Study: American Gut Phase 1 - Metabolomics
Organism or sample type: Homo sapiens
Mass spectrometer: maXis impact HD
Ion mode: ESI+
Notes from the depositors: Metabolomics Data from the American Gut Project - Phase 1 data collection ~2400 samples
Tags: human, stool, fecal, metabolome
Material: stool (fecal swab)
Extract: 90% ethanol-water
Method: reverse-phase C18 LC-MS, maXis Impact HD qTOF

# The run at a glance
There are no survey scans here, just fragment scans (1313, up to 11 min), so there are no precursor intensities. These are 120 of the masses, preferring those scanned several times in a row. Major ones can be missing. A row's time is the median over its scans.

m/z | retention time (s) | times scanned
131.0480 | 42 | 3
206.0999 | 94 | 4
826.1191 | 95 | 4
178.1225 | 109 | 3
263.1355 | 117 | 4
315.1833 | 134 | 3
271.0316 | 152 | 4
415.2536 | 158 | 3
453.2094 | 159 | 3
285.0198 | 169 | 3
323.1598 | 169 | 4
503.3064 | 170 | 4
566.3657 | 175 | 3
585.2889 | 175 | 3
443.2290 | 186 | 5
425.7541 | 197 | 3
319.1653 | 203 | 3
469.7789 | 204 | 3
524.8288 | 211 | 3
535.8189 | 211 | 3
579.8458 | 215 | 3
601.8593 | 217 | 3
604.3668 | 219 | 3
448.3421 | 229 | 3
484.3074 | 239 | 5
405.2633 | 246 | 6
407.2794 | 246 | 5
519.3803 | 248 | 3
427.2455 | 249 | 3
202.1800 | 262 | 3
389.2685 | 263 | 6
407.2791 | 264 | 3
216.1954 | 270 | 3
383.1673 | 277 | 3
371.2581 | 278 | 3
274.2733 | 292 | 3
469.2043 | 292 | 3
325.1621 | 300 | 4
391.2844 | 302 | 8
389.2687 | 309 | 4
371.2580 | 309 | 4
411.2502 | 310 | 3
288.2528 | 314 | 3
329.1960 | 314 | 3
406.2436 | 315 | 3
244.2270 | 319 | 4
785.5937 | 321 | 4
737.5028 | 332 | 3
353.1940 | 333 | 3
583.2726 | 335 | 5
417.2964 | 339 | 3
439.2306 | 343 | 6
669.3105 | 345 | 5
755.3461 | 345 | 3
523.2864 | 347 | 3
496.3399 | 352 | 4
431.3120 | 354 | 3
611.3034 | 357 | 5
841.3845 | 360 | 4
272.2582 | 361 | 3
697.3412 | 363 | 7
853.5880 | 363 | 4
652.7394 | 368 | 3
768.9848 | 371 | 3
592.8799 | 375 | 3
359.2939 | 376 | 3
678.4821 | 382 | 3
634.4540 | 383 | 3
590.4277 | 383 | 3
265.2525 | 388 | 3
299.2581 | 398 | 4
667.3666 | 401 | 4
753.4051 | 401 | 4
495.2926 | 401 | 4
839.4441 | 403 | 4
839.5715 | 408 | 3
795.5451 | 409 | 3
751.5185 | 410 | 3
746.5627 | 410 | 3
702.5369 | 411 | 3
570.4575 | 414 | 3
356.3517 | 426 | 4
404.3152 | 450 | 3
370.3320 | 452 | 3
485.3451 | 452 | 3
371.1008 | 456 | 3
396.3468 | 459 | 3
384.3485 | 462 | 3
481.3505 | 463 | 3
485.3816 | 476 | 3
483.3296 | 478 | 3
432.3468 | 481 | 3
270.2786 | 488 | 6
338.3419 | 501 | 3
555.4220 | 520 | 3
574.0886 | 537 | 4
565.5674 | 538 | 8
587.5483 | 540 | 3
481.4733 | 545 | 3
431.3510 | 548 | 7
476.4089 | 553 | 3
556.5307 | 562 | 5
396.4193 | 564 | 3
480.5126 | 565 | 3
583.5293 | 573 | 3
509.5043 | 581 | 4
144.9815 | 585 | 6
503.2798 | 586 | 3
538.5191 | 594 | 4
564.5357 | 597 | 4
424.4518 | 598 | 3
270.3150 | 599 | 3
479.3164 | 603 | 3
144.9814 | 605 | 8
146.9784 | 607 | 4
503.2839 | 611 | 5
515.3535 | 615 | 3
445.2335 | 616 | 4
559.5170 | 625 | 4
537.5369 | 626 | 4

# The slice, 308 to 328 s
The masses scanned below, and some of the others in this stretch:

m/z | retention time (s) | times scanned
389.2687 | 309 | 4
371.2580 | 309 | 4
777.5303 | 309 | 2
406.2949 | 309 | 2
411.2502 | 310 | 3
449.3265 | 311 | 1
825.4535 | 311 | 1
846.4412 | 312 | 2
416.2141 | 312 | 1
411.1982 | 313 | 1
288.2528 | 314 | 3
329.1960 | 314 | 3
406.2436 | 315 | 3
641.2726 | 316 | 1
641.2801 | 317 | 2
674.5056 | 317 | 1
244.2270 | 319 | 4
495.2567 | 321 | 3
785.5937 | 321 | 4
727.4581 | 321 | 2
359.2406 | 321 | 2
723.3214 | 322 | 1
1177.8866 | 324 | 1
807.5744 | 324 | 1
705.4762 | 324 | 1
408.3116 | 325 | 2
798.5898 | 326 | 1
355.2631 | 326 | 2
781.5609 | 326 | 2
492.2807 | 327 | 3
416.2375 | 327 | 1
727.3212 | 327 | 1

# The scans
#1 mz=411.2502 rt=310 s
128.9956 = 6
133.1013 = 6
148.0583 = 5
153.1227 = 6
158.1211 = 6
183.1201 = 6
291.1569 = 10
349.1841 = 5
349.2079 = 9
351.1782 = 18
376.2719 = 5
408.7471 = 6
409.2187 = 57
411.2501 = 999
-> Ion formula probably C24H36NaO4+. A better scan would help confirm this.

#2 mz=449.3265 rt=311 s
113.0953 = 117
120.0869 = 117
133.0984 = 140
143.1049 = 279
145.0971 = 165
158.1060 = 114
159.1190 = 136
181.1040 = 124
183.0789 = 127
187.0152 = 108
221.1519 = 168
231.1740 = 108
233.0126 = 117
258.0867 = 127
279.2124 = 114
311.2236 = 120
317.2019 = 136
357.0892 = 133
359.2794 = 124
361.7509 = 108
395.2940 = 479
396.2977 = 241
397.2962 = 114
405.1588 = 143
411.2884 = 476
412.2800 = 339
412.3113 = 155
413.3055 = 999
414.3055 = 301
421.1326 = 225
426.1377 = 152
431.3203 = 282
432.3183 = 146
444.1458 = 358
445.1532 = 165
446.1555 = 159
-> Neutral losses: 3 H2O to 395.2940. Ion formula probably C27H45O5+. Some main peaks are unassigned, so the spectrum may be mixed.

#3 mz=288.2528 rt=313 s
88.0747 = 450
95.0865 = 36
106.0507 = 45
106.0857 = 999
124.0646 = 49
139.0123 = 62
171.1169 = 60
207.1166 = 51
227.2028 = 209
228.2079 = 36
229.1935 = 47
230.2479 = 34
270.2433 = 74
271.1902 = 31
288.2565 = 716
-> Small ions: 106.0857 C4H12NO2+, 88.0747 C4H10NO+. Candidate ion formulas, none certain: C16H34NO3+, score 0.86. The first would be C16H33NO3 as [M+H]+. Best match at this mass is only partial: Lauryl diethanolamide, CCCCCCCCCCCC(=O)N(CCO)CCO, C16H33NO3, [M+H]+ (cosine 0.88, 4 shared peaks).

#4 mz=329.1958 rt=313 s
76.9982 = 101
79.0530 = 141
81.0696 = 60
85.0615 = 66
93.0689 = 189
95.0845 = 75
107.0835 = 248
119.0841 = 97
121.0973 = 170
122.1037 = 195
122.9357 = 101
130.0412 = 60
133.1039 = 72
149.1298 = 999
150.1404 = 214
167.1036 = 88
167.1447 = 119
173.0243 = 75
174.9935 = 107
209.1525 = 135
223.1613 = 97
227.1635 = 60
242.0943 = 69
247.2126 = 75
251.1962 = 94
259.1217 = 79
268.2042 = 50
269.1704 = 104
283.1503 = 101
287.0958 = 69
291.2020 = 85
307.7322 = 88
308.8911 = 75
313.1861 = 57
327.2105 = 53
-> Ion formula probably C17H29O6+. Some main peaks are unassigned, so the spectrum may be mixed.

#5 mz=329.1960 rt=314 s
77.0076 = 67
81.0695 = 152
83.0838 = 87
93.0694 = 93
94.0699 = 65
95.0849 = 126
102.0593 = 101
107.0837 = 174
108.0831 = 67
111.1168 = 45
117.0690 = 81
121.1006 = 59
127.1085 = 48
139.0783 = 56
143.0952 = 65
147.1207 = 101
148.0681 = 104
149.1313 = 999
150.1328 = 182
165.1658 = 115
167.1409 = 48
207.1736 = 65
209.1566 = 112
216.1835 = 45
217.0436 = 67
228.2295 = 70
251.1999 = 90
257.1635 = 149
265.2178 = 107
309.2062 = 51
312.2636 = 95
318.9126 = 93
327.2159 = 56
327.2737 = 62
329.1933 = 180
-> Neutral losses: C6H12O6 to 149.1313. Likely formula C17H28O6 ([M+H]+, ion C17H29O6+). Confidence 0.84. Likely class: Carboxylic acids and derivatives. A better scan would help confirm this.

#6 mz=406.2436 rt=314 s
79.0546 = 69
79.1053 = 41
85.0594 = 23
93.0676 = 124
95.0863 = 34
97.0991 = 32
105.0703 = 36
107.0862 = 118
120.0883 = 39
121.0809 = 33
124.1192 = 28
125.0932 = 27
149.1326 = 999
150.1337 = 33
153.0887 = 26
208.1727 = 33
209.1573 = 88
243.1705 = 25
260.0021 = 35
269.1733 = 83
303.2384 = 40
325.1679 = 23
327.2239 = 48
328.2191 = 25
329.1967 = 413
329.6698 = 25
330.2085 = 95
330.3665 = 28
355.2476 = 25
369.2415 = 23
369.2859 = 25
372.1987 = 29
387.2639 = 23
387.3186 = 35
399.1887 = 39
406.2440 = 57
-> Ion formula probably C19H36NO8+. A better scan would help confirm this.

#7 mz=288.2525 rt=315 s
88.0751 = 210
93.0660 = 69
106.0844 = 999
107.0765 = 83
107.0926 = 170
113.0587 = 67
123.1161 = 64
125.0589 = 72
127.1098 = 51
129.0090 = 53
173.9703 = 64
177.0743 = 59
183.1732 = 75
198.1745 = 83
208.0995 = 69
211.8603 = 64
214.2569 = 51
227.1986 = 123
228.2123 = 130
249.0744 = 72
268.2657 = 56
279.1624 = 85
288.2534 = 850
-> Small ions: 88.0751 C4H10NO+.

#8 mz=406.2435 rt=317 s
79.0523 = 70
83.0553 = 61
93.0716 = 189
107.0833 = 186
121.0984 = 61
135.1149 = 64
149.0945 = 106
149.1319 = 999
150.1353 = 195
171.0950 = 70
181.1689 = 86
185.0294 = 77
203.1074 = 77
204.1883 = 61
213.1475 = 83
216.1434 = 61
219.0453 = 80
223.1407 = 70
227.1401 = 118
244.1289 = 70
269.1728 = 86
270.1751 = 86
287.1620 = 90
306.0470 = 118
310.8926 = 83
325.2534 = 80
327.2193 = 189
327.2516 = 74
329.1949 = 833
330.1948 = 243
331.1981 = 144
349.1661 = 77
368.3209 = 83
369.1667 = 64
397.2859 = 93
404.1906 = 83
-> Ion formula probably C19H36NO8+. Confidence 0.60.
Possible structures for C19H32O8 [M+NH4]+ (probability): icariside B5, CC1=CC(=O)CC(C)(C)C1(O)CCC(C)OC1OC(CO)C(O)C(O)C1O: 6%; Rehmaionoside C, CC(=O)C=CC1(O)C(C)(C)CCCC1(C)OC1OC(CO)C(O)C(O)C1O: 4%; other: 90%

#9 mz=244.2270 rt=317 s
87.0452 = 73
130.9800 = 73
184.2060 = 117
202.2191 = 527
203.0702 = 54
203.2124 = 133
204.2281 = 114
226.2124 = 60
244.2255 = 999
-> Neutral losses: C2H4O2 to 184.2060. Composition C14H30NO2+; not identified further. A better scan would help confirm this.

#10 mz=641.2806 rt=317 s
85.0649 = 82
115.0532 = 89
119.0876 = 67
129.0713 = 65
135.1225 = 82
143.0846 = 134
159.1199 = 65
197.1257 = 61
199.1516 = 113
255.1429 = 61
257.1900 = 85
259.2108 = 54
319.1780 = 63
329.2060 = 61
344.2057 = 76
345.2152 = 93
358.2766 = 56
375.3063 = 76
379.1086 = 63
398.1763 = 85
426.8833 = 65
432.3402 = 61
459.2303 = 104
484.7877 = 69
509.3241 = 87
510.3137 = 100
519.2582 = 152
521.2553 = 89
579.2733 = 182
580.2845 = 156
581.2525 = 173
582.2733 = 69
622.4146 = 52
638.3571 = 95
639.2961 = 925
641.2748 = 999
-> Ion formula probably C29H46NaO14+. A better scan would help confirm this.

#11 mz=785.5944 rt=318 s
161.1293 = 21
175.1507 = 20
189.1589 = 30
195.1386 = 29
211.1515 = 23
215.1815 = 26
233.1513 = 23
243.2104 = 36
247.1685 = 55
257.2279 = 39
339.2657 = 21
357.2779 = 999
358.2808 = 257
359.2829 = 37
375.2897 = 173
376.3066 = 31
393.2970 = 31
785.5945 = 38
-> Composition C48H81O8+; not identified further. A better scan would help confirm this. Confidence 0.97.

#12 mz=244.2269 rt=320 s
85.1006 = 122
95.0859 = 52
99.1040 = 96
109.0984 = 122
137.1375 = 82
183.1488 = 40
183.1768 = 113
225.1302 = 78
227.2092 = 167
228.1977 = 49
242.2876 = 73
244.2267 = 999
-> Ion formula probably C14H30NO2+.

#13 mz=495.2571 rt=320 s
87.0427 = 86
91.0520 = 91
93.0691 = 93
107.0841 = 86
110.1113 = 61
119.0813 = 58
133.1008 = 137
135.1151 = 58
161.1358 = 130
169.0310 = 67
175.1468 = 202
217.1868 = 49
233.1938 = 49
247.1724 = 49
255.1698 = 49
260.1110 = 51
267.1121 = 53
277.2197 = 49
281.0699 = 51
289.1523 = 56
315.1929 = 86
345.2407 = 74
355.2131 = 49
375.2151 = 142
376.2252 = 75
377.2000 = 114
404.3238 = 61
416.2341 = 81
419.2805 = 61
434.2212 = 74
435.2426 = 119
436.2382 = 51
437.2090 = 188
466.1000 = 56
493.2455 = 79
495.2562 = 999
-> Neutral losses: C6H12O6 to 315.1929. Ion formula probably C26H39O9+. A better scan would help confirm this.

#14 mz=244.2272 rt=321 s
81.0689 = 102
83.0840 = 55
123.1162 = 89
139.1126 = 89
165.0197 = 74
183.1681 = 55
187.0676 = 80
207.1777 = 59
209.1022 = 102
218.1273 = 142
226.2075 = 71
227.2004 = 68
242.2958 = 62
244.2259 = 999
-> Neutral losses: NH3 to 227.2004. Ion formula probably C14H30NO2+.

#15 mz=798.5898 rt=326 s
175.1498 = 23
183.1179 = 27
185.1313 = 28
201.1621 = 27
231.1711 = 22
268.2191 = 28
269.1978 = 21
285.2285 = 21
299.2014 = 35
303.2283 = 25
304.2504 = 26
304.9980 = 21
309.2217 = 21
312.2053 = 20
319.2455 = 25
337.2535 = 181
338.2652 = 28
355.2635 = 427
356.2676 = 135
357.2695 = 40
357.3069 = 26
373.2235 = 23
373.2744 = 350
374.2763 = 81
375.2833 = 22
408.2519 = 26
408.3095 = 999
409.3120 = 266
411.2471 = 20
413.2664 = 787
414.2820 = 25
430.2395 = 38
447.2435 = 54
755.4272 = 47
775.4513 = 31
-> Ion formula probably C48H80NO8+. This ion alone may not settle the call. Confidence 0.90.

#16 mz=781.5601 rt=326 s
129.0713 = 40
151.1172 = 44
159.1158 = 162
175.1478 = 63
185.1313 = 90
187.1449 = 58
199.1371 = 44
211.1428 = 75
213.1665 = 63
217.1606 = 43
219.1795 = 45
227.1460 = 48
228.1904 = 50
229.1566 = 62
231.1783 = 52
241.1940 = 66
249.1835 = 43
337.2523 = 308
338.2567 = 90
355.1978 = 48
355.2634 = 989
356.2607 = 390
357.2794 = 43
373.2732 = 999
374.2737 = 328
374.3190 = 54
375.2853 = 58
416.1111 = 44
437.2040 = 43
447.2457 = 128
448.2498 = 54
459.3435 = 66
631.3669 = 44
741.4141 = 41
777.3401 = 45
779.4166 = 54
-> Composition C48H77O8+; not identified further. A better scan would help confirm this.

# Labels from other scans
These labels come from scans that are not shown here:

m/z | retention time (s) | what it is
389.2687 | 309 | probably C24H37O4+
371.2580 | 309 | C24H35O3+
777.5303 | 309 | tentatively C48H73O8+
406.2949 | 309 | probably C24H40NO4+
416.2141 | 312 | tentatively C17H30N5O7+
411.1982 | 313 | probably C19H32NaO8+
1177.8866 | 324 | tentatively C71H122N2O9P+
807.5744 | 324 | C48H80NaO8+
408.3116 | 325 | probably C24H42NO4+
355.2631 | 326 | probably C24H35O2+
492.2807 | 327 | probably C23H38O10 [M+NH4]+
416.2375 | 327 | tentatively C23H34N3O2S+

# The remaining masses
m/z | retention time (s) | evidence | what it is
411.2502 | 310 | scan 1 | tentatively C24H36NaO4+
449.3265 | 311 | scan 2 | tentatively C27H45O5+ (the spectrum may be mixed)
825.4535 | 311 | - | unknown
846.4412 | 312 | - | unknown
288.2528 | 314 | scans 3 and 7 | unknown
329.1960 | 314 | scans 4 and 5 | probably C17H28O6 [M+H]+
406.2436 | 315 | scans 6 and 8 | tentatively C19H36NO8+
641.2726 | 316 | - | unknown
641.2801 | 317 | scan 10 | tentatively C29H46NaO14+
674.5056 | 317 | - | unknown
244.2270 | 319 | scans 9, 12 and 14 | probably C14H30NO2+
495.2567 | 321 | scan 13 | tentatively C26H39O9+
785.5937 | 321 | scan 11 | probably C48H81O8+
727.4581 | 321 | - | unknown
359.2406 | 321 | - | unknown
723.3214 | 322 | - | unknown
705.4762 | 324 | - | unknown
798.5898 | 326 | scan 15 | tentatively C48H80NO8+
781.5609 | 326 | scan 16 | probably C48H77O8+
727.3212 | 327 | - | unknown